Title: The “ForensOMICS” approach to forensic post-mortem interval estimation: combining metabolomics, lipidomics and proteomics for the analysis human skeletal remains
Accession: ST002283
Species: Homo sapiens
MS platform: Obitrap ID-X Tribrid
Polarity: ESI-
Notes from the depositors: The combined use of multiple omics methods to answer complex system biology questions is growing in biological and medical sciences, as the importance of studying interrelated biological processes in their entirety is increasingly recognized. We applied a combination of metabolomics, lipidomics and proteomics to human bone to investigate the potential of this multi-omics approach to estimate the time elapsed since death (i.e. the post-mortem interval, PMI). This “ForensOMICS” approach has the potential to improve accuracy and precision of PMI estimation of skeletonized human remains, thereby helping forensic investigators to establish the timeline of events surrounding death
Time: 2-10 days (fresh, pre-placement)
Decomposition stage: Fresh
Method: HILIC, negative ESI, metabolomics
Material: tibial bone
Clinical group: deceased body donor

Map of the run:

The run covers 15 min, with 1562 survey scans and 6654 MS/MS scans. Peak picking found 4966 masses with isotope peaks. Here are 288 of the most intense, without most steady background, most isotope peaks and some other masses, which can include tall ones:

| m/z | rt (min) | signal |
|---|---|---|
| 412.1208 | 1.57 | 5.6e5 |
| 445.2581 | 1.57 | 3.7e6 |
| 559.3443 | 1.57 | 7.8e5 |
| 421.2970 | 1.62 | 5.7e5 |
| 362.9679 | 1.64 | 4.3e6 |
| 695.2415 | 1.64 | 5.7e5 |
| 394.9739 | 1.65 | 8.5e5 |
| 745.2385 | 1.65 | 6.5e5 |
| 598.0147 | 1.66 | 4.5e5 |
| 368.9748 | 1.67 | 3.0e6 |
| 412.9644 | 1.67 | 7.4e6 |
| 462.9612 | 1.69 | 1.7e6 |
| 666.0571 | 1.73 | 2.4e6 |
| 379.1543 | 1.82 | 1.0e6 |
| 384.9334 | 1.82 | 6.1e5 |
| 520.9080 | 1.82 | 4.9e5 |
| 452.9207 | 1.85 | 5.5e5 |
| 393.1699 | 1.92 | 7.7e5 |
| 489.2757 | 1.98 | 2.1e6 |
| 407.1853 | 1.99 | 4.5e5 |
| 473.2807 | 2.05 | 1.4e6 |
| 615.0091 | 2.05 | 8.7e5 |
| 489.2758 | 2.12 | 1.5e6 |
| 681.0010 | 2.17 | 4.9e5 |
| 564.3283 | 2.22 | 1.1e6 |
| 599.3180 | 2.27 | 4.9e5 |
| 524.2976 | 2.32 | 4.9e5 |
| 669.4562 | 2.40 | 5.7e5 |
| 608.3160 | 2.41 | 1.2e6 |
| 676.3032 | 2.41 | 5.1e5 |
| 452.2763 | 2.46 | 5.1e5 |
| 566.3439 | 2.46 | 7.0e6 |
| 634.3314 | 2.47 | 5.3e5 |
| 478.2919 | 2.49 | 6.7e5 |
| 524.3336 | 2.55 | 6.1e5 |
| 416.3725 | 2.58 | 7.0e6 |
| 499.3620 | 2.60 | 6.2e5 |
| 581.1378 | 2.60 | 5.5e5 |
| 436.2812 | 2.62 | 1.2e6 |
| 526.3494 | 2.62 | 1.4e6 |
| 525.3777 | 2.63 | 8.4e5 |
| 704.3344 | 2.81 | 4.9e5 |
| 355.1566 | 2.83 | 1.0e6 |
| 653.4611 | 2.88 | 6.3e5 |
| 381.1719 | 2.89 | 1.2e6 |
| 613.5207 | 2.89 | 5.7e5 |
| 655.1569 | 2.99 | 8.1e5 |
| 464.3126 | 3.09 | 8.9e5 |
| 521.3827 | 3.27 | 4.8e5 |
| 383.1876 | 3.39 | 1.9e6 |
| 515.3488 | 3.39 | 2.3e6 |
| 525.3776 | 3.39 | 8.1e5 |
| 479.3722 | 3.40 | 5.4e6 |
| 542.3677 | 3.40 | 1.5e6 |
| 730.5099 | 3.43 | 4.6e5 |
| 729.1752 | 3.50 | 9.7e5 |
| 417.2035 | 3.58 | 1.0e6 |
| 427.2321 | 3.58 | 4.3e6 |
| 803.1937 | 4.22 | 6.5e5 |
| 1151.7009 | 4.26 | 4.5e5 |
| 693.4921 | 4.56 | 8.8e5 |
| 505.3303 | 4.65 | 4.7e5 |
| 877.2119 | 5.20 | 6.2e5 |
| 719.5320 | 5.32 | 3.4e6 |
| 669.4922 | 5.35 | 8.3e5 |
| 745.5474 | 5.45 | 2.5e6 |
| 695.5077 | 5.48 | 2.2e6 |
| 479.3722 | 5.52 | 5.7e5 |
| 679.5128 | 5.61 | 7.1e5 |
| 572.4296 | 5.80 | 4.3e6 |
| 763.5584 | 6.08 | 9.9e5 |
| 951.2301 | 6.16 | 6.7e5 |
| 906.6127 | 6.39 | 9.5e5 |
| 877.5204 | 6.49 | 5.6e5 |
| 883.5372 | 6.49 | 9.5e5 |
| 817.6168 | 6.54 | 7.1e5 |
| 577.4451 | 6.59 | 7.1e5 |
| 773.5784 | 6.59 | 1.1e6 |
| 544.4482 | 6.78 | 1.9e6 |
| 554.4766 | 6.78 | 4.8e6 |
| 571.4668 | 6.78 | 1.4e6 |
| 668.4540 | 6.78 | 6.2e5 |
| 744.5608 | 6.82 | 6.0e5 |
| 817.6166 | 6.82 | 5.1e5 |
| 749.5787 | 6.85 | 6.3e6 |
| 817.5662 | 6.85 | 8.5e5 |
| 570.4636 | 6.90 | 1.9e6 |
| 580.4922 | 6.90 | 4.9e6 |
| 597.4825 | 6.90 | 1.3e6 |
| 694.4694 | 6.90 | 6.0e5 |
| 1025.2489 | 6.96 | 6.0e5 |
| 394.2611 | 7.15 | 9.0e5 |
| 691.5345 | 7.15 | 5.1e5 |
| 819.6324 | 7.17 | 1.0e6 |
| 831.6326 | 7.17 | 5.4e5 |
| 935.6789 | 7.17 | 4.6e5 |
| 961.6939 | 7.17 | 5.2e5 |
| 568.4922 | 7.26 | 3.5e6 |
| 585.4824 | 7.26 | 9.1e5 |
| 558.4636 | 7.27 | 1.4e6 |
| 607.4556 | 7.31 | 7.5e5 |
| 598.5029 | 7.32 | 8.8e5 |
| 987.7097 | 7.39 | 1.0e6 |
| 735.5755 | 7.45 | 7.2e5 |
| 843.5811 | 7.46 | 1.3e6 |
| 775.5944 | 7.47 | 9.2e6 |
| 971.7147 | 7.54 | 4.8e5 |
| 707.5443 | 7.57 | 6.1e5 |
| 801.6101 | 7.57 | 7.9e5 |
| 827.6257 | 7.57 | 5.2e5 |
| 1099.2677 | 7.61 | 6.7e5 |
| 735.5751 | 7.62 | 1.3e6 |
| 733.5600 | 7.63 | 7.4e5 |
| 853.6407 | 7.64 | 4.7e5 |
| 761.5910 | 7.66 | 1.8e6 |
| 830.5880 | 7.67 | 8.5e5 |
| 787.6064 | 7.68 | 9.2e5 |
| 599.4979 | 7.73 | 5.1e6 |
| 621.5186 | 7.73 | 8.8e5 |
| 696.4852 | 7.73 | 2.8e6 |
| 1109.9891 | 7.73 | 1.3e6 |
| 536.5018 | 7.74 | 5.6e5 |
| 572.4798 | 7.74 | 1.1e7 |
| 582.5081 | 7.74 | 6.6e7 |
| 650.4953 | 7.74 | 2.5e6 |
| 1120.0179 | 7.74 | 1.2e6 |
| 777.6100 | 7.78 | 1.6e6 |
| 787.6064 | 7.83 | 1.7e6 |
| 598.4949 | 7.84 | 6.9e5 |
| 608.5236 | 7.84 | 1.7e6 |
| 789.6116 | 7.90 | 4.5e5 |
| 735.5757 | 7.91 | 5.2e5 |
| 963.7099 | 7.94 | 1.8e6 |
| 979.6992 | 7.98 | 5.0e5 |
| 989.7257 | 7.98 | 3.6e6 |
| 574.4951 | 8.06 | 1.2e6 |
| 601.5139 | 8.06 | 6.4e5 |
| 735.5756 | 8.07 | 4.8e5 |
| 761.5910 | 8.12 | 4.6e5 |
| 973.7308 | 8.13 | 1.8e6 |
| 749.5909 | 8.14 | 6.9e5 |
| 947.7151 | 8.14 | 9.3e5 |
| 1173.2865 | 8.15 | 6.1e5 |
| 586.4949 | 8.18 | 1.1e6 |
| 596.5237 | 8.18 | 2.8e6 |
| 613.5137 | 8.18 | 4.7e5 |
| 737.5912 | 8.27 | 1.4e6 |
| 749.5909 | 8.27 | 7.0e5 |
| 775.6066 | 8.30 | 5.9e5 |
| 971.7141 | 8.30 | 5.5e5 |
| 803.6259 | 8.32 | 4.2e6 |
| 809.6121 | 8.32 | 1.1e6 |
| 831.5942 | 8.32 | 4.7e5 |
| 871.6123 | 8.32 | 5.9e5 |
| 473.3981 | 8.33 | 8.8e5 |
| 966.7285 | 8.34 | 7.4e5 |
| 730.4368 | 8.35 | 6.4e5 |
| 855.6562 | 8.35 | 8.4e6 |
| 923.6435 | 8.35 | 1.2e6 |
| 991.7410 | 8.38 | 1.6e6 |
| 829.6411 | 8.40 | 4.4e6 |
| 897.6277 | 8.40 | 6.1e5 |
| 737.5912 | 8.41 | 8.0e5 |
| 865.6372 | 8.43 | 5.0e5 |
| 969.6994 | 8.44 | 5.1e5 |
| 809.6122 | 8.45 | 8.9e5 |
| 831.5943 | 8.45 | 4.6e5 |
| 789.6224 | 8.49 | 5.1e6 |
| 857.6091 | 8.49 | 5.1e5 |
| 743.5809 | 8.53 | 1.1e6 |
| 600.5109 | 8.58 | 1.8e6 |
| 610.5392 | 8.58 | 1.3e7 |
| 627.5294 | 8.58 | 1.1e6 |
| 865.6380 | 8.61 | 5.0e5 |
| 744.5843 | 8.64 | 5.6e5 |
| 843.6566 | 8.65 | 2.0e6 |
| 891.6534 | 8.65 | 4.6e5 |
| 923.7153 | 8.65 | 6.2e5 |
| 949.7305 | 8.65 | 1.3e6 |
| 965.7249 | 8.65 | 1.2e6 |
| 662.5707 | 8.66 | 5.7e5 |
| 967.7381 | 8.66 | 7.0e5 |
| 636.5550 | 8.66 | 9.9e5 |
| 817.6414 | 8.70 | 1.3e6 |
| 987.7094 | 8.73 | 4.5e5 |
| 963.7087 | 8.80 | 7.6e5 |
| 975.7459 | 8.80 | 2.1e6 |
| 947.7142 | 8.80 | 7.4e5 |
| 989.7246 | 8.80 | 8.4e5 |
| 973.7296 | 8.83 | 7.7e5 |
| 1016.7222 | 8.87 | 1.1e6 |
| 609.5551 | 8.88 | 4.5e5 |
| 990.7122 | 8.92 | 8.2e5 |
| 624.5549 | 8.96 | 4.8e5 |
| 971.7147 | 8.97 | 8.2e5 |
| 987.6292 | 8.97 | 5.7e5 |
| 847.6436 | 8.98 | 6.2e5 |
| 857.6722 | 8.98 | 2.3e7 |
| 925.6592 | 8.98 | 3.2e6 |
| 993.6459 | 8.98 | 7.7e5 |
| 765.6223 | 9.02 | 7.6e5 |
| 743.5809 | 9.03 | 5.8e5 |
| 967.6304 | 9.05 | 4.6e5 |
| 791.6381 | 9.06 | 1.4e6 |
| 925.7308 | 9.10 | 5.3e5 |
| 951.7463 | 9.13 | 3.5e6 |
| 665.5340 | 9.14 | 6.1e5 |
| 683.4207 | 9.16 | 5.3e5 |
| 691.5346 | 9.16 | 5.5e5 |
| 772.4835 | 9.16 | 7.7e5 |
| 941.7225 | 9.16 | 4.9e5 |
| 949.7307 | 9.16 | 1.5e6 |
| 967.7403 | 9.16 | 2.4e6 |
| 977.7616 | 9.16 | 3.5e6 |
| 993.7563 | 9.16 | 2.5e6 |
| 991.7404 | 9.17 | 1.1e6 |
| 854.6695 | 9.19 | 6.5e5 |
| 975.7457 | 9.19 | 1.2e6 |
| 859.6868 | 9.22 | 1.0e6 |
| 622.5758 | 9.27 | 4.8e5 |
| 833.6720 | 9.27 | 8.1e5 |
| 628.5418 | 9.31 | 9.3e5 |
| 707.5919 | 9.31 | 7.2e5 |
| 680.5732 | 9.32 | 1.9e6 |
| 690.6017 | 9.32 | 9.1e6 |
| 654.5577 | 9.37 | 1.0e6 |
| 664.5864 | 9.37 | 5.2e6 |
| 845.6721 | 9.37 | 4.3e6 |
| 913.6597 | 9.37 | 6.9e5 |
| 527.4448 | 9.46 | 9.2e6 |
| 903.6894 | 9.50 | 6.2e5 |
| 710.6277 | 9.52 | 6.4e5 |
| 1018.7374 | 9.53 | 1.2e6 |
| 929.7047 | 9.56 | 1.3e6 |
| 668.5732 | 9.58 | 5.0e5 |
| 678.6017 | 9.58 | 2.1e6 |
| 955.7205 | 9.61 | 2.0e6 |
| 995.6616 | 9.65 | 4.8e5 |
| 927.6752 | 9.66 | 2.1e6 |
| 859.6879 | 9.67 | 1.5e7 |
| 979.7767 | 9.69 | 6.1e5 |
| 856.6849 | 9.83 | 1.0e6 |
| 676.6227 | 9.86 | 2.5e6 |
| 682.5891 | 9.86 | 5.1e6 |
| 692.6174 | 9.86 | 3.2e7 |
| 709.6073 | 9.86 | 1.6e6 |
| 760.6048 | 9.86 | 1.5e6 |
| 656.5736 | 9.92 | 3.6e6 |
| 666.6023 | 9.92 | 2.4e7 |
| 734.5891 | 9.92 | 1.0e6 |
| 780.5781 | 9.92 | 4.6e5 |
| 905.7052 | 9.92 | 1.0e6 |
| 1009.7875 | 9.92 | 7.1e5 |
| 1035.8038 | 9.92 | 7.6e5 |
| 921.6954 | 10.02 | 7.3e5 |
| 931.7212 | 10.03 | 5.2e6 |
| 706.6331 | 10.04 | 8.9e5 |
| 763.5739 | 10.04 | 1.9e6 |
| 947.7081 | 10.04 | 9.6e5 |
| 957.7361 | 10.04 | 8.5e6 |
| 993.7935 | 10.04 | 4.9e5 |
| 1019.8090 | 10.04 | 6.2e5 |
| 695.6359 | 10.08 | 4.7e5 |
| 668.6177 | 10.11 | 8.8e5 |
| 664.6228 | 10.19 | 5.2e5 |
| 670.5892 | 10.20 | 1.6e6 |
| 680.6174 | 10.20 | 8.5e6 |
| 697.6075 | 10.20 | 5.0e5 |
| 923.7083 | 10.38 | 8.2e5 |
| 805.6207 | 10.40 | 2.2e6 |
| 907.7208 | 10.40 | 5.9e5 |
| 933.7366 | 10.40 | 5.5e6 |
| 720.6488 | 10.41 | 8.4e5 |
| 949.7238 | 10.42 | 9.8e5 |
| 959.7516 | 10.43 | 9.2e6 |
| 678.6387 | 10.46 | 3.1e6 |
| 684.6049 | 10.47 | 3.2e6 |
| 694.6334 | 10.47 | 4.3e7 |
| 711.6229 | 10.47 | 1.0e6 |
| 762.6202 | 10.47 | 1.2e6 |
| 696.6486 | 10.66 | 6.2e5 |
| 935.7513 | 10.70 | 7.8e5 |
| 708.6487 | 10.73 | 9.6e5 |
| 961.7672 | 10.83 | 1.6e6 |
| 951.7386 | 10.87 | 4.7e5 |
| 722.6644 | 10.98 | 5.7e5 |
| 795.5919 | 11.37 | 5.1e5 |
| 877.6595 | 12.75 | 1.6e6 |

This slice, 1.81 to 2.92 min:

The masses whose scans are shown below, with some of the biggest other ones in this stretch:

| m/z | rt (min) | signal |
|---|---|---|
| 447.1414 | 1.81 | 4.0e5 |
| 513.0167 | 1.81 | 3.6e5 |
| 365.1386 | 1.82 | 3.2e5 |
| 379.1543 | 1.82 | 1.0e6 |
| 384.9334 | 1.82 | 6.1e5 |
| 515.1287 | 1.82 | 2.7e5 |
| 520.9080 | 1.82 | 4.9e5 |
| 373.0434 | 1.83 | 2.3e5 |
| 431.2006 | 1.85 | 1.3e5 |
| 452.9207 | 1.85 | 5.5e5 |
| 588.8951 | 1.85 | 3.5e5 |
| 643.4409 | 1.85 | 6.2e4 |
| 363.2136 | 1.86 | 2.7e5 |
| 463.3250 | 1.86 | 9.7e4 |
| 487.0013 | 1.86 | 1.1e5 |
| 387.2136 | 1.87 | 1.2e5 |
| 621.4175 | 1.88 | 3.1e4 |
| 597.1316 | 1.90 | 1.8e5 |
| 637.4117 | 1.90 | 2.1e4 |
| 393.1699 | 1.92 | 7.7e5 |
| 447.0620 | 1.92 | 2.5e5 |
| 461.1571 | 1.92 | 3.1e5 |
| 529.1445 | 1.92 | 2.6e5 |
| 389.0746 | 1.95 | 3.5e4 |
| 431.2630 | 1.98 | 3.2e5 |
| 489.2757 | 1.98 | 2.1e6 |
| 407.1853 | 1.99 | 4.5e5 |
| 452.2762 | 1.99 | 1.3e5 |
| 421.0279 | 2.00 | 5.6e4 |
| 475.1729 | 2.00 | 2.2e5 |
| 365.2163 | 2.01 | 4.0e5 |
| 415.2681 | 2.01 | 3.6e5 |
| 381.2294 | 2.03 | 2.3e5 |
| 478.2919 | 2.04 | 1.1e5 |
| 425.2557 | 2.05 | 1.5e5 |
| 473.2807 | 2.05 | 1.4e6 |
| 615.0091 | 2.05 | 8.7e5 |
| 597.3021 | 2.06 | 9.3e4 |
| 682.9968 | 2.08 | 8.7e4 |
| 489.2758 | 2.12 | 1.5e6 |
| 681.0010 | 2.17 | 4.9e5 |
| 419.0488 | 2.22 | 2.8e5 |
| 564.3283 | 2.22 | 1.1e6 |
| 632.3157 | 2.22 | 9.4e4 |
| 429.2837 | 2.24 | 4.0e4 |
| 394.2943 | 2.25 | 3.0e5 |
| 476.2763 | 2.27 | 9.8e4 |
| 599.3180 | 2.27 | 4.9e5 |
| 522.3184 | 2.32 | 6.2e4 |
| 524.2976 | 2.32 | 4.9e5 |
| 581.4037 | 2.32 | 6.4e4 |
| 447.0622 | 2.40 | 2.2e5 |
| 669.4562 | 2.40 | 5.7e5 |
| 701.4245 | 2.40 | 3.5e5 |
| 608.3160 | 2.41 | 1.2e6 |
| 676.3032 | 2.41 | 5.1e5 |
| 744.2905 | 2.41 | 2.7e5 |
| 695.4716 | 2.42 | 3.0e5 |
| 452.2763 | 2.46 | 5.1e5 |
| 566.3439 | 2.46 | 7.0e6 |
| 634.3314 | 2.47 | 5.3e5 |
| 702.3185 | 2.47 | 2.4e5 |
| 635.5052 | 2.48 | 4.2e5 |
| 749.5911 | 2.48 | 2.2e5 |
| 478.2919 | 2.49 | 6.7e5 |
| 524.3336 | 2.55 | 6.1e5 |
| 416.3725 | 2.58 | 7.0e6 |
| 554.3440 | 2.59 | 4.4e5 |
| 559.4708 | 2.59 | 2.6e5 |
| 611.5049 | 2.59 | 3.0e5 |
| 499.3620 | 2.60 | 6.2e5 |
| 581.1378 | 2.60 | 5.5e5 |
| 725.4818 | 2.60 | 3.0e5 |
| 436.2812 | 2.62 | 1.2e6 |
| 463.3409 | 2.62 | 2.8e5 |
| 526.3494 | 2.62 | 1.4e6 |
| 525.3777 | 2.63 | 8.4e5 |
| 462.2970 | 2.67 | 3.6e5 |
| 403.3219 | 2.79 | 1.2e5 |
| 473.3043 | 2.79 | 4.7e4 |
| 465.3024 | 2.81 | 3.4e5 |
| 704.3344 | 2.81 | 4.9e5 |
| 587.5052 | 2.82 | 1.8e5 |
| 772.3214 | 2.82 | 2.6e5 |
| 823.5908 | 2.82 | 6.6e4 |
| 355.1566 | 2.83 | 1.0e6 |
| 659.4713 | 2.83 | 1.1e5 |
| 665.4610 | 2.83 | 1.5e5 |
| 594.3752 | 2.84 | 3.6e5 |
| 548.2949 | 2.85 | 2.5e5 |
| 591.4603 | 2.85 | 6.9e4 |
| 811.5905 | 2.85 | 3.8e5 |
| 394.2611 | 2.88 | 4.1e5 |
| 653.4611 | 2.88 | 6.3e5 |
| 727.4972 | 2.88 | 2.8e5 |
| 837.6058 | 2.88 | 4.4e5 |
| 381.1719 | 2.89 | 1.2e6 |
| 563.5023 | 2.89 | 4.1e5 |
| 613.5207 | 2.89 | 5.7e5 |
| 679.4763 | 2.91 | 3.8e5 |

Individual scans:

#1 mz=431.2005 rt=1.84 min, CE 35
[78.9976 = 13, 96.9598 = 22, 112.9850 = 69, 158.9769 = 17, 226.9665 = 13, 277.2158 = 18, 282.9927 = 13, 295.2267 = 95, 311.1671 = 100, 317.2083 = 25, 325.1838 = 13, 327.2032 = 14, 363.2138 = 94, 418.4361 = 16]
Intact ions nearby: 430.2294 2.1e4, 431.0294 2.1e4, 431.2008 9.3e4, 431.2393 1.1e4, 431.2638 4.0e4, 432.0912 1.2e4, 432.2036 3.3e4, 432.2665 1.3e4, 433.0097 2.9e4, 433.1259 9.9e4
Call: Reads as magnesium adduct ion (MgC15H36N2O8Cl-). Estimated probability 0.53.

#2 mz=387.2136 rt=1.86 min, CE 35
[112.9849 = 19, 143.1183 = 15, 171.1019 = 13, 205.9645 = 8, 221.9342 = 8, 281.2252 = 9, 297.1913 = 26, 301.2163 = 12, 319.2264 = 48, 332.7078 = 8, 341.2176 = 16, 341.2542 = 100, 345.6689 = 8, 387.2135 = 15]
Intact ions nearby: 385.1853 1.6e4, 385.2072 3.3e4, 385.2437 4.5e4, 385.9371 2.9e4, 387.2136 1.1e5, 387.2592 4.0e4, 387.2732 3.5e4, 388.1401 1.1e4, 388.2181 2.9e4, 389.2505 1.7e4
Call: Ion formula probably C23H31O5-. This scan alone may not settle the call. Much of the strong signal is not assigned to this ion.

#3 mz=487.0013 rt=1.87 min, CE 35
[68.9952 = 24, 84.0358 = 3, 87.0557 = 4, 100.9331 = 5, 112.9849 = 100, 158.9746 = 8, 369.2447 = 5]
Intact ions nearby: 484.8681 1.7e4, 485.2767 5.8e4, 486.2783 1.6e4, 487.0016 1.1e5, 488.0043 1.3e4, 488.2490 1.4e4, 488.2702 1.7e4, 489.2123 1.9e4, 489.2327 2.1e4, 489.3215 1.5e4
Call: Likely inorganic or metal-containing ion. Estimated probability 0.80.

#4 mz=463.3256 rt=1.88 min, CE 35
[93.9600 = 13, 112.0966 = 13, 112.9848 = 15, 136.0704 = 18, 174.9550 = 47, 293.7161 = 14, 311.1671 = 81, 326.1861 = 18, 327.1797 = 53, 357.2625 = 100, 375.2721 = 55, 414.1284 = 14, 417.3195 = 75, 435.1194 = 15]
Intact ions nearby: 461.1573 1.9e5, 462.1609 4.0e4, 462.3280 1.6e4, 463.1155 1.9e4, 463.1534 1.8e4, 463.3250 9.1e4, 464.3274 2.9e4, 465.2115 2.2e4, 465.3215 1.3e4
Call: Precursor loses CH2O2 to 417.3195. Candidate ion formulas, none certain: C24H47O8- 0.64. If C24H47O8-: assigned product ions: 417.3195 C23H45O6-, 375.2721 C20H39O6-, 357.2625 C20H37O5-, 311.1671 C13H27O8-.

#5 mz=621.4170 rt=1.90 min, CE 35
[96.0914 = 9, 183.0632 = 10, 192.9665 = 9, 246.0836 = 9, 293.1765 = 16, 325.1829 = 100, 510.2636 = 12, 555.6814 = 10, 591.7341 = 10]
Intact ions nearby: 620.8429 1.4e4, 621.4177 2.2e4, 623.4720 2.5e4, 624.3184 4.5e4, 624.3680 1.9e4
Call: Ion formula probably C36H59O8-. The selected precursor is its M+2 isotope peak. Estimated probability 0.70.

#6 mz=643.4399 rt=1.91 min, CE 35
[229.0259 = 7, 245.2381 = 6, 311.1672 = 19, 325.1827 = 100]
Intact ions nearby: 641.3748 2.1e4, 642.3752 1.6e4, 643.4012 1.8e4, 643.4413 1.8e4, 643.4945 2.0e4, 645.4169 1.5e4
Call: Ion formula probably C36H64ClO7-. Another ion of the same compound would help confirm this. Estimated probability 0.66. The spectrum may be mixed.
Peak formulas, by exact mass: m/z 325.1827 C21H25O3- | m/z 229.0259 C10H10ClO4-

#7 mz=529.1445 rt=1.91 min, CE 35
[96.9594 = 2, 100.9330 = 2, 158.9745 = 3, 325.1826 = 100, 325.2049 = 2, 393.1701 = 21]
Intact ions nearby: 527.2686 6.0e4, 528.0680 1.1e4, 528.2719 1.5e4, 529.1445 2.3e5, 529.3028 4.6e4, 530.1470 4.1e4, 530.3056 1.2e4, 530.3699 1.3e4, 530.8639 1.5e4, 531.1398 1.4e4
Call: Candidate ion formulas, none certain: C22H29N2O11S- 0.09.

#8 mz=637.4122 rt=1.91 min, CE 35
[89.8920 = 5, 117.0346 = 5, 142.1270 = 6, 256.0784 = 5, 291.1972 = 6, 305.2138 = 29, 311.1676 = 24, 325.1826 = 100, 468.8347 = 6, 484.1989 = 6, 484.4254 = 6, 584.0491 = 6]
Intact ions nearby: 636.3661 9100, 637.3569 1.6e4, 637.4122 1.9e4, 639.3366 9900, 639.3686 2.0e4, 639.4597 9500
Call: Candidate ion formulas, none certain: C32H61O12- 0.15.

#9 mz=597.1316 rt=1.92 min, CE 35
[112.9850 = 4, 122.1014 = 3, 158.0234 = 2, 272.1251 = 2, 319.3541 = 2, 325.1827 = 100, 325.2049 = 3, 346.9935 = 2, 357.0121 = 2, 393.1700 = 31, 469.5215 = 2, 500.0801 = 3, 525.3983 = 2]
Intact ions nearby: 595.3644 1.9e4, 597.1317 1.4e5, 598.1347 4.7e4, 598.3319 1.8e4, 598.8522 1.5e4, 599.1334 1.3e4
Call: Candidate ion formulas, none certain: C24H29N4O10S2- 0.14.

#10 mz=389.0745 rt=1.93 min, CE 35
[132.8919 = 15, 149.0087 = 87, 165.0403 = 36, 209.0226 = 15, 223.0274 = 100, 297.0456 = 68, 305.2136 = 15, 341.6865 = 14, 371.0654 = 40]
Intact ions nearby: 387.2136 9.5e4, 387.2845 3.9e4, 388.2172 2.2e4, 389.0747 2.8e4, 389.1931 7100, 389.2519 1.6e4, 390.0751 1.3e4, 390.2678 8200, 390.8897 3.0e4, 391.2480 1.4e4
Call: Precursor loses H2O to 371.0654.

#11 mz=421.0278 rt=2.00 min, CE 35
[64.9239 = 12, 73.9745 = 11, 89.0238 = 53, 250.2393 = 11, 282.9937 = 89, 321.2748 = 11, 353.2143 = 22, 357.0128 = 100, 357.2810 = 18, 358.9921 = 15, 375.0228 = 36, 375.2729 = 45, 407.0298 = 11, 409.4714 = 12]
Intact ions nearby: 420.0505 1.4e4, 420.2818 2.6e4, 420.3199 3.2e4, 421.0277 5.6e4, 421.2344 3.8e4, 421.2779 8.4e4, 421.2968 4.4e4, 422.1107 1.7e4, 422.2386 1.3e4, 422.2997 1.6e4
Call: Precursor loses CH2O2 to 375.0228, CH2O2 + H2O to 357.0128. Candidate ion formulas, none certain: C15H9N4O11- 0.16. The spectrum may be mixed.

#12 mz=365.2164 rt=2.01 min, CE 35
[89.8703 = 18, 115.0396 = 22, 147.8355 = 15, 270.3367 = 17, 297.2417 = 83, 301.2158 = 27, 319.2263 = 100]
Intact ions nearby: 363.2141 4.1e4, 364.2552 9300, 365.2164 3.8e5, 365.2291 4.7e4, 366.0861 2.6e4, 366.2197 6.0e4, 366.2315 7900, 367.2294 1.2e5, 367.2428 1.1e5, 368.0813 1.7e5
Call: Candidate ion formulas, none certain: C21H33O3S- 0.34.

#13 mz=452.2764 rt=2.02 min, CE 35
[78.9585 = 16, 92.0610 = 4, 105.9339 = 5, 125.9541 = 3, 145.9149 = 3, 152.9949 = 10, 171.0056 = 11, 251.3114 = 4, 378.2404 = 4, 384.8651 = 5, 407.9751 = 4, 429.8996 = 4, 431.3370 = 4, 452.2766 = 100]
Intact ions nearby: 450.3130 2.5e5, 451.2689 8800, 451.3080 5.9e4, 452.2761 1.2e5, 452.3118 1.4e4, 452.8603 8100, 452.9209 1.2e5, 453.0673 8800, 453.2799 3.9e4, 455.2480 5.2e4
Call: Composition C21H43NO7P-; not identified further. This scan alone may not settle the call. The spectrum may be mixed.

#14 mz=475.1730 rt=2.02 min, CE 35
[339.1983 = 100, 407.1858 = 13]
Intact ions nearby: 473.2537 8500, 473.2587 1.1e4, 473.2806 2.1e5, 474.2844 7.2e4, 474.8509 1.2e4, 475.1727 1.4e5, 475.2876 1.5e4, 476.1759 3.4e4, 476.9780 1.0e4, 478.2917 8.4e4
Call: Candidate ion formulas, none certain: C28H27O7- 0.16.

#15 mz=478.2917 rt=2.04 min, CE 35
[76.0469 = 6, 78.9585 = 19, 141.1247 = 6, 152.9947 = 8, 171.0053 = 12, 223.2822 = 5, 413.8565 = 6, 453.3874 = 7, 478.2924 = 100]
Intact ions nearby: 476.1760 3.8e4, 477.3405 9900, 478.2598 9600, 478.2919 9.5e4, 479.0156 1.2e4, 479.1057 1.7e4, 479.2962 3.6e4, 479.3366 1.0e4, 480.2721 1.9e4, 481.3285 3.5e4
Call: Ion formula probably C23H45NO7P-. Estimated probability 0.55.
Peak formulas, by exact mass: m/z 478.2924 precursor | m/z 171.0053 C3H8O6P- | m/z 152.9947 C3H6O5P- | m/z 78.9585 O3P-
Candidates for C23H46NO7P [M-H]-, with the chance of each: GP-NAE 18:1, CCCCCCCCC=CCCCCCCCC(=O)NCCOP(=O)(O)OCC(O)CO, p=0.44 | not listed, p=0.56

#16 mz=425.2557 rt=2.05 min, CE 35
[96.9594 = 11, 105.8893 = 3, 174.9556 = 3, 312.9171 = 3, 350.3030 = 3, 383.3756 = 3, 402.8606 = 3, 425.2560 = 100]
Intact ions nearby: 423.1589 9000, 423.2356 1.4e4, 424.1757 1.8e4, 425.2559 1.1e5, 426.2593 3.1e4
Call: Ion formula probably C20H41O7S-. This scan alone may not settle the call.

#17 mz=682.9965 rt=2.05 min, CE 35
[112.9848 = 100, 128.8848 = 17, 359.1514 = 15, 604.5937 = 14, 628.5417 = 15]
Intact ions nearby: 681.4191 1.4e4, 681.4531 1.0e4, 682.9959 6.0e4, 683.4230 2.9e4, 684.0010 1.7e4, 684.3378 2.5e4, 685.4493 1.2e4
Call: Likely inorganic or metal-containing ion. Estimated probability 0.65.

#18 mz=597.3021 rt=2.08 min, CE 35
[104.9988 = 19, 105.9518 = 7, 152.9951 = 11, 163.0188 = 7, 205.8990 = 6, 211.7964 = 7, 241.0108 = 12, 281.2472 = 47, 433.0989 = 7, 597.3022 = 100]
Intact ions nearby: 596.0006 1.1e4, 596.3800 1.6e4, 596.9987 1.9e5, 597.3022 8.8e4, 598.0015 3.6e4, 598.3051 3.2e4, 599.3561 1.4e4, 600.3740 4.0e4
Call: Ion C27H50O12P-, likely [M-H]- of C27H51O12P; structure open. Estimated probability 0.92. The spectrum may be mixed.
Peak formulas, by exact mass: m/z 597.3022 precursor | m/z 281.2472 C18H33O2- | m/z 241.0108 C6H10O8P- | m/z 152.9951 C3H6O5P-

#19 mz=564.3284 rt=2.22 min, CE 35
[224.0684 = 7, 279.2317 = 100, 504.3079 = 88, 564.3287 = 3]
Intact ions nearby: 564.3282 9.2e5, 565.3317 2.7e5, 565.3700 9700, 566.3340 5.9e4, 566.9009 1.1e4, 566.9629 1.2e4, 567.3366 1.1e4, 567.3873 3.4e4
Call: Fragments are those of a lysophosphatidylcholine. Mass fits LPC 18:2, C26H50NO7P, as [M+HCOO]-. Double-bond position and branching are not determined.
Peak formulas, by exact mass: m/z 564.3287 precursor | m/z 504.3079 C25H47NO7P- | m/z 279.2317 C18H31O2- | m/z 224.0684 C7H15NO5P-

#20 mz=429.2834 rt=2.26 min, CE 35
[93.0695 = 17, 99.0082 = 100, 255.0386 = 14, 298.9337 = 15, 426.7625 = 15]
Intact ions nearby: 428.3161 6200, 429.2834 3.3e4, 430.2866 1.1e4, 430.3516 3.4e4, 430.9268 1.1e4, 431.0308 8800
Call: Candidate ion formulas, none certain: C23H41O7- 0.33.

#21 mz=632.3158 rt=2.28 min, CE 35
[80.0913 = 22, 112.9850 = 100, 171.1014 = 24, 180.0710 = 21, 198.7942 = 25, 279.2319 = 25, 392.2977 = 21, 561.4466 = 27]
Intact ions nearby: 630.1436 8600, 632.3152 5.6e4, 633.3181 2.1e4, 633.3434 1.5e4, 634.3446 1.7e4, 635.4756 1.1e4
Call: Comes out with scan 19, and the two masses fit one molecule, C26H50NO7P, as [M+HCOO]- there and [M+HCOO+HCOONa]- here. That would make the ion C28H52NNaO11P-.
Peak formulas, by exact mass: m/z 171.1014 C9H15O3- | m/z 112.9850 C2H2NaO4-

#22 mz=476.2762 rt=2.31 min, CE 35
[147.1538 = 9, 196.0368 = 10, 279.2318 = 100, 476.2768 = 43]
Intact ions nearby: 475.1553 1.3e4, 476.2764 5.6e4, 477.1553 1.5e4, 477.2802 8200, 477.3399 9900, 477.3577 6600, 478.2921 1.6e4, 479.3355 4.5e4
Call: Probably LPE 18:2, C23H44NO7P, as [M-H]-. Estimated probability 0.72.
Peak formulas, by exact mass: m/z 476.2768 precursor | m/z 279.2318 C18H31O2- | m/z 196.0368 C5H11NO5P-

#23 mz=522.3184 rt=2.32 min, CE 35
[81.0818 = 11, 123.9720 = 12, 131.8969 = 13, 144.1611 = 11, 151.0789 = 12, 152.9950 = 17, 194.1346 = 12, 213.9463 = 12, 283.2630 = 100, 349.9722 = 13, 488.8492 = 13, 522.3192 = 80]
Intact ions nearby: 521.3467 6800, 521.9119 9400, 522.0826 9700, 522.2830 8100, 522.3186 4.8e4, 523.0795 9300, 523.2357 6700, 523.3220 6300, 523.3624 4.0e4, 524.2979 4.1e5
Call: A weak lead: PE 20:0, C25H50NO8P, [M-H]-. Estimated probability 0.52.
Peak formulas, by exact mass: m/z 522.3192 precursor | m/z 283.2630 C18H35O2- | m/z 152.9950 C3H6O5P-

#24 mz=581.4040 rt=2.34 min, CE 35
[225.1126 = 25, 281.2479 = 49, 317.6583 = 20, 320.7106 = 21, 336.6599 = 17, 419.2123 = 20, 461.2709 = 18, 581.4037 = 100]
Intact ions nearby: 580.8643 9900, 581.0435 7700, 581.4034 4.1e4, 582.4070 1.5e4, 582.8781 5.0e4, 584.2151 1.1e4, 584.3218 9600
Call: Composition C33H57O8-; not identified further. This scan alone may not settle the call.

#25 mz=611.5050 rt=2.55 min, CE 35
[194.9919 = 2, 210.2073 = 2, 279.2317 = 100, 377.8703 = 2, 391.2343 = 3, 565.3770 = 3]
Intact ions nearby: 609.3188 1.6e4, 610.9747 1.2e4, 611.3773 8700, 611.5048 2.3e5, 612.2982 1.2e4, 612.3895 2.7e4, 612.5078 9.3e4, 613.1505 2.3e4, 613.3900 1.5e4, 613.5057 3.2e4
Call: Ion C40H67O4-, likely [M-H]- of C40H68O4; structure open. Estimated probability 0.96.
Peak formulas, by exact mass: m/z 279.2317 C18H31O2-
Candidates for C40H68O4 [M-H]-, with the chance of each: CCCCCC=CCC=CCC=CC(CCCCCCCC(=O)O)OC(=O)CCCCCCCC=CCC=CCCCCC, p=0.29 | CCCCCC=CCC=CCCCCCCCC(=O)OCC=CCOC(=O)CCCCCCCC=CCC=CCCCCC, p=0.04 | CCC=CCC=CCC=CCC=CCCCCCCCCC(=O)OC(C=CCCCCCCCC)CCCCCCC(=O)O, p=0.04 | not listed, p=0.63

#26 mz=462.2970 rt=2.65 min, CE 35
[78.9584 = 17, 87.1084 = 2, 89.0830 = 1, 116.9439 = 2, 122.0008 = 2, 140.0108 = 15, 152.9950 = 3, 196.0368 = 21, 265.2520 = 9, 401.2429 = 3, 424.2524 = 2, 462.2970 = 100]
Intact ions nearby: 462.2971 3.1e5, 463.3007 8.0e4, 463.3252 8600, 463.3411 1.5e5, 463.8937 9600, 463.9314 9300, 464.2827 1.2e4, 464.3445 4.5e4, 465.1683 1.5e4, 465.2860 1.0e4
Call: Composition C23H45NO6P-; not identified further. Estimated probability 1.00.
Peak formulas, by exact mass: m/z 462.2970 precursor | m/z 401.2429 C21H38O5P- | m/z 265.2520 C18H33O- | m/z 196.0368 C5H11NO5P- | m/z 152.9950 C3H6O5P- | m/z 140.0108 C2H7NO4P- | m/z 122.0008 C2H5NO3P- | m/z 78.9584 O3P-

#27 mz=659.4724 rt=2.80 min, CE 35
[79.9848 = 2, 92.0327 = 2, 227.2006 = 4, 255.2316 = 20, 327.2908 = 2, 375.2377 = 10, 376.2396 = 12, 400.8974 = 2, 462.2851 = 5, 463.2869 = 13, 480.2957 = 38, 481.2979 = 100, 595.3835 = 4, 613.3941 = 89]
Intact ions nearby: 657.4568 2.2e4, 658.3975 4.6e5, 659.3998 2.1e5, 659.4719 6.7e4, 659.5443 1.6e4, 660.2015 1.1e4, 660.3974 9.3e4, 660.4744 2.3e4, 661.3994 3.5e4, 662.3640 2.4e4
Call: Ion formula probably C36H67O10-. Estimated probability 0.58. The spectrum may be mixed.
Peak formulas, by exact mass: m/z 481.2979 C23H45O10- | m/z 463.2869 C23H43O9- | m/z 375.2377 C19H35O7- | m/z 255.2316 C16H31O2- | m/z 227.2006 C14H27O2-

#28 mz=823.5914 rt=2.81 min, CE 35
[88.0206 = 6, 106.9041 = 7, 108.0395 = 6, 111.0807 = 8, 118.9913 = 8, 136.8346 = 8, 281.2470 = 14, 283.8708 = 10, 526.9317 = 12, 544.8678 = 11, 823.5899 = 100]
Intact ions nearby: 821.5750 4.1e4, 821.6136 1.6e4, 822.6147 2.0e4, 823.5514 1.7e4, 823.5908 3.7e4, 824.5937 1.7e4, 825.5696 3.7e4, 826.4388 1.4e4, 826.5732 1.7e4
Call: Ion formula probably C47H83O11-. This scan alone may not settle the call.

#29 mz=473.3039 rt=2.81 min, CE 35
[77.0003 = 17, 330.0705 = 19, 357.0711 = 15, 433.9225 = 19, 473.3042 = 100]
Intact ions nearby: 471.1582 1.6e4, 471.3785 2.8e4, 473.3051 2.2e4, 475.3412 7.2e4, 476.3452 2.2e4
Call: Composition C32H41O3-; not identified further. This scan alone may not settle the call.

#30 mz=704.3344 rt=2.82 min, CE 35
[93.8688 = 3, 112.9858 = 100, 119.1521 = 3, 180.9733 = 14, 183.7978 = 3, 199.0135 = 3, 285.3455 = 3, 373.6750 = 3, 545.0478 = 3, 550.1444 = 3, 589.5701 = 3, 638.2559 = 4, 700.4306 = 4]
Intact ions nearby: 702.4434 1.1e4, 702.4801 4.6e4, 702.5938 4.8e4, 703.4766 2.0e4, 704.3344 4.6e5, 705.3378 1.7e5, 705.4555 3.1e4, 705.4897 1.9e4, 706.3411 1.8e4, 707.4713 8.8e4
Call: Candidate ion formulas, none certain: C42H49ClF2NO4- 0.81. The first would be C42H50ClF2NO4 as [M-H]-.

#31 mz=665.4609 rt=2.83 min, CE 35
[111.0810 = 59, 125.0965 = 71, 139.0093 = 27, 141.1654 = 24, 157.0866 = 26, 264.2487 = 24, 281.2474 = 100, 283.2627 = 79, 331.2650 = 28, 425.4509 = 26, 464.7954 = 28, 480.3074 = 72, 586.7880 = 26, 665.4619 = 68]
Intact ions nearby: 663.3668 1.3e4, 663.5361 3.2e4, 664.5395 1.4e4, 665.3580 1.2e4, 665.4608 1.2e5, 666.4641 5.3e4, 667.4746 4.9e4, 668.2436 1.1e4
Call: Ion formula probably C38H65O9-.
Peak formulas, by exact mass: m/z 665.4619 precursor | m/z 331.2650 C22H35O2- | m/z 283.2627 C18H35O2- | m/z 281.2474 C18H33O2- | m/z 157.0866 C8H13O3- | m/z 141.1654 C10H21- | m/z 125.0965 C8H13O- | m/z 111.0810 C7H11O-

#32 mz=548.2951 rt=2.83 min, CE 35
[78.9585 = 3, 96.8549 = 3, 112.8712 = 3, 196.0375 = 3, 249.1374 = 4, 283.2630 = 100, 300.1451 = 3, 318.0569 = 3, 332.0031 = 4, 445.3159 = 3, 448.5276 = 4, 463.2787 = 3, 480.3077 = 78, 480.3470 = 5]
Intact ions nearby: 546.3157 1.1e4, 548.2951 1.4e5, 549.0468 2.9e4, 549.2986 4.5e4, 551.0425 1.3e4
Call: Probably LPE 18:0, C23H48NO7P, as [M-H+HCOONa]-. Another ion of the same compound would help confirm this. Estimated probability 0.70.
Peak formulas, by exact mass: m/z 283.2630 C18H35O2-

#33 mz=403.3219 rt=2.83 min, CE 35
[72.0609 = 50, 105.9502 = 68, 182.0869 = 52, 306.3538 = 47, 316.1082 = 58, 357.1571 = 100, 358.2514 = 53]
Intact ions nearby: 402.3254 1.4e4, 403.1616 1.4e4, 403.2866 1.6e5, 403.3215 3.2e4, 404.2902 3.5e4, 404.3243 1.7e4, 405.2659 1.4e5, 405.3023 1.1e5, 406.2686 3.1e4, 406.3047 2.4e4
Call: Ion formula probably C26H43O3-. Another ion of the same compound would help confirm this. Much of the strong signal is not assigned to this ion. The spectrum may be mixed.

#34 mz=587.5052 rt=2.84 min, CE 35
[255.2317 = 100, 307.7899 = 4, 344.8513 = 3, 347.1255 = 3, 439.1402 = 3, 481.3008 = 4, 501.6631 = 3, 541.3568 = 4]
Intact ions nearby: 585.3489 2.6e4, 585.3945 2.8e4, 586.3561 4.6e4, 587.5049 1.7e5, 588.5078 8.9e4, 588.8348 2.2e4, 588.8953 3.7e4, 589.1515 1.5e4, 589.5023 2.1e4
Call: Ion C38H67O4-, likely [M-H]- of C38H68O4; structure open. Estimated probability 0.70.
Peak formulas, by exact mass: m/z 255.2317 C16H31O2-
Candidates for C38H68O4 [M-H]-, with the chance of each: 9-hexadecanoyloxydocosa-10,13,16-trienoic acid, CCCCCC=CCC=CCC=CC(CCCCCCCC(=O)O)OC(=O)CCCCCCCCCCCCCCC, p=0.29 | not listed, p=0.71

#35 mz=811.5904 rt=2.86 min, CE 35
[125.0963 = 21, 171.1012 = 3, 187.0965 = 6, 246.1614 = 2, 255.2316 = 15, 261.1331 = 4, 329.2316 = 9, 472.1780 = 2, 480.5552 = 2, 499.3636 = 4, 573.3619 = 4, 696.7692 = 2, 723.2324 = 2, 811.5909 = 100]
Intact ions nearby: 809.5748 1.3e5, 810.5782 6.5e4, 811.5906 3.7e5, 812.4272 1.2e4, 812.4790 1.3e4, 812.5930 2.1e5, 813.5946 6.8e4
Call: Ion C46H83O11-, likely [M-H]- of C46H84O11; structure open. Estimated probability 0.82.
Peak formulas, by exact mass: m/z 811.5909 precursor | m/z 573.3619 C30H53O10- | m/z 499.3636 C28H51O7- | m/z 329.2316 C18H33O5- | m/z 261.1331 C12H21O6- | m/z 255.2316 C16H31O2- | m/z 187.0965 C9H15O4- | m/z 171.1012 C9H15O3- | m/z 125.0963 C8H13O-

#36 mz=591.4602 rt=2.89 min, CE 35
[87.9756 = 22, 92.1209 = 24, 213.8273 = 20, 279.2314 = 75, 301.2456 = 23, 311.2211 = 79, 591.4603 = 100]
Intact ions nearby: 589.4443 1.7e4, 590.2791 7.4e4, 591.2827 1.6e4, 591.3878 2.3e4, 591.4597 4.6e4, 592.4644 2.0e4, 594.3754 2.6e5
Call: Ion formula probably C36H63O6-. This scan alone may not settle the call. Estimated probability 0.83.
Peak formulas, by exact mass: m/z 591.4603 precursor | m/z 311.2211 C18H31O4- | m/z 279.2314 C18H31O2-

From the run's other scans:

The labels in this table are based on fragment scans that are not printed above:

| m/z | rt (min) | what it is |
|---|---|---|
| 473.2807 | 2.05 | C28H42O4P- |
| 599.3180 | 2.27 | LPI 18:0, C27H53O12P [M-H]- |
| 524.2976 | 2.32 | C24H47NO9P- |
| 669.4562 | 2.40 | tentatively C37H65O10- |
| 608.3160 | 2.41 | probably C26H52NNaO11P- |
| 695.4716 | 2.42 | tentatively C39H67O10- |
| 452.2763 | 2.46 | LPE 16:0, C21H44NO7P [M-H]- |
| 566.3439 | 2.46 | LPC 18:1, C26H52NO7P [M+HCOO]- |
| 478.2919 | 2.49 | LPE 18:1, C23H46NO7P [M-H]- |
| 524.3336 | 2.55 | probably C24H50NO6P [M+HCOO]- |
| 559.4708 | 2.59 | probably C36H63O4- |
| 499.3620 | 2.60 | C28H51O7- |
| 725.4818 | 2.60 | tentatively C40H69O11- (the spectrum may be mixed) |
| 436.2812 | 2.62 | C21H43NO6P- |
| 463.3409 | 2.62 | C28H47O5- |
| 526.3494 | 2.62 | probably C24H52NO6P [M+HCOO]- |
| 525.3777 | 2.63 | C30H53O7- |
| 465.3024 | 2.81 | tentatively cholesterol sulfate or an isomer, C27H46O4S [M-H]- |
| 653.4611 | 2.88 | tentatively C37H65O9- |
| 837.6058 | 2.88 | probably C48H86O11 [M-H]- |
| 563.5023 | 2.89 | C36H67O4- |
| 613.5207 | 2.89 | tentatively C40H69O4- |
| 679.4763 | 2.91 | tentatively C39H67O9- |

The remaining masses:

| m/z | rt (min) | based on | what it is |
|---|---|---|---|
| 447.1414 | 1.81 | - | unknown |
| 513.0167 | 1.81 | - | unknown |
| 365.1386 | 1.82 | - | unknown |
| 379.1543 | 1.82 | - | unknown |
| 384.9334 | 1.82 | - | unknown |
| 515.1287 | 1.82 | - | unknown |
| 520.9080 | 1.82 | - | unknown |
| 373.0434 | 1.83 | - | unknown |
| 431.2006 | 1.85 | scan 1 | probably a magnesium adduct ion |
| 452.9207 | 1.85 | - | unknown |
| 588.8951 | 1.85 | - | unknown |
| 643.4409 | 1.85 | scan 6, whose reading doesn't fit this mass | unknown |
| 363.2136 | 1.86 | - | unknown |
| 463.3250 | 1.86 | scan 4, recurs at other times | unknown (perhaps background, or a peak's tail) |
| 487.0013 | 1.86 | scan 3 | probably an inorganic or metal-containing ion |
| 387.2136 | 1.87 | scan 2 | tentatively C23H31O5- (the spectrum may be mixed) |
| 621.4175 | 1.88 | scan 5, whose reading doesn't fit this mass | unknown |
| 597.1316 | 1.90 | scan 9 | unknown |
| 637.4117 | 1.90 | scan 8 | unknown |
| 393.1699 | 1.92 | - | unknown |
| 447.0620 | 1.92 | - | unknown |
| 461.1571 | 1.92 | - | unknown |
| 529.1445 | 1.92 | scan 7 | unknown |
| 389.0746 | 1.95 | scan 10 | unknown |
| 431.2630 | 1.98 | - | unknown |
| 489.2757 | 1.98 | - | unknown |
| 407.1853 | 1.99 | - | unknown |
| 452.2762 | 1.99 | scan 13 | probably C21H43NO7P- (the spectrum may be mixed) |
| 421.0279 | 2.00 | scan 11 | unknown |
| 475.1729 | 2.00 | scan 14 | unknown |
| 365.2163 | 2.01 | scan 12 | unknown |
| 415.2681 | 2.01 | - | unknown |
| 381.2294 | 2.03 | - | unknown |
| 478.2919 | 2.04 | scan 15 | tentatively C23H45NO7P- |
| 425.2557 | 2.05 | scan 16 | tentatively C20H41O7S- |
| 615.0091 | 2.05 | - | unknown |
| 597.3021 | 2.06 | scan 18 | probably C27H51O12P [M-H]- (the spectrum may be mixed) |
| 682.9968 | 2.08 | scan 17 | probably an inorganic or metal-containing ion |
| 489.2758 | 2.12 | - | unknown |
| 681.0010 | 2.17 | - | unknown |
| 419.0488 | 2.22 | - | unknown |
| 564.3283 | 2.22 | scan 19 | LPC 18:2, C26H50NO7P [M+HCOO]- |
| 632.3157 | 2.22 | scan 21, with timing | probably [M+HCOO+HCOONa]- of the molecule that gives 564.3283 (LPC 18:2) |
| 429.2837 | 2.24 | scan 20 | unknown |
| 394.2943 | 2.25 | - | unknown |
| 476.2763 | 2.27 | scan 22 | likely LPE 18:2, C23H44NO7P [M-H]- |
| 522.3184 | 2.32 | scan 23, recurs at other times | tentatively PE 20:0, C25H50NO8P [M-H]- (perhaps background, or a peak's tail) |
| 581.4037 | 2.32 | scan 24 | probably C33H57O8- |
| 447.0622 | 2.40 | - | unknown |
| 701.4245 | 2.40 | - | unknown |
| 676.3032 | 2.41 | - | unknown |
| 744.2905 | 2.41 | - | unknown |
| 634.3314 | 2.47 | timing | probably [M+HCOO+HCOONa]- of the molecule that gives 566.3439 (LPC 18:1) |
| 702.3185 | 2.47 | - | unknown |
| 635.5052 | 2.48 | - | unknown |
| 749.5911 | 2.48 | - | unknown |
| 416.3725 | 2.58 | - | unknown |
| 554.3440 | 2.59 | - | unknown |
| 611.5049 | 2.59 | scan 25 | probably C40H68O4 [M-H]- |
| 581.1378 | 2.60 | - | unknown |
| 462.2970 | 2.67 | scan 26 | C23H45NO6P- |
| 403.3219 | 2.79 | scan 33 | tentatively C26H43O3- (the spectrum may be mixed) |
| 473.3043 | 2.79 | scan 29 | probably C32H41O3- |
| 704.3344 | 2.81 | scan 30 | unknown |
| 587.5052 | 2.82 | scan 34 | probably C38H68O4 [M-H]- |
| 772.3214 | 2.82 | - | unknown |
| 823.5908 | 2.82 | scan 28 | tentatively C47H83O11- |
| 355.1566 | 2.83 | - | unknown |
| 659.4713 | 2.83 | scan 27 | tentatively C36H67O10- (the spectrum may be mixed) |
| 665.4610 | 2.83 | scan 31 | tentatively C38H65O9- |
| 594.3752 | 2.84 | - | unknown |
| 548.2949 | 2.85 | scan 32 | likely LPE 18:0, C23H48NO7P [M-H+HCOONa]- |
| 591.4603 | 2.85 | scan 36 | tentatively C36H63O6- |
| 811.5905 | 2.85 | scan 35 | probably C46H84O11 [M-H]- |
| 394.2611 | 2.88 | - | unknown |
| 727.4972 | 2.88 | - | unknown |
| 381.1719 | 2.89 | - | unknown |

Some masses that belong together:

- At 2.22 min, 2 masses probably come from one molecule, LPC 18:2 (C26H50NO7P): 564.3283 [M+HCOO]- and 632.3157 [M+HCOO+HCOONa]-.
- At 2.46 min, 2 masses probably come from one molecule, LPC 18:1 (C26H52NO7P): 566.3439 [M+HCOO]- and 634.3314 [M+HCOO+HCOONa]-.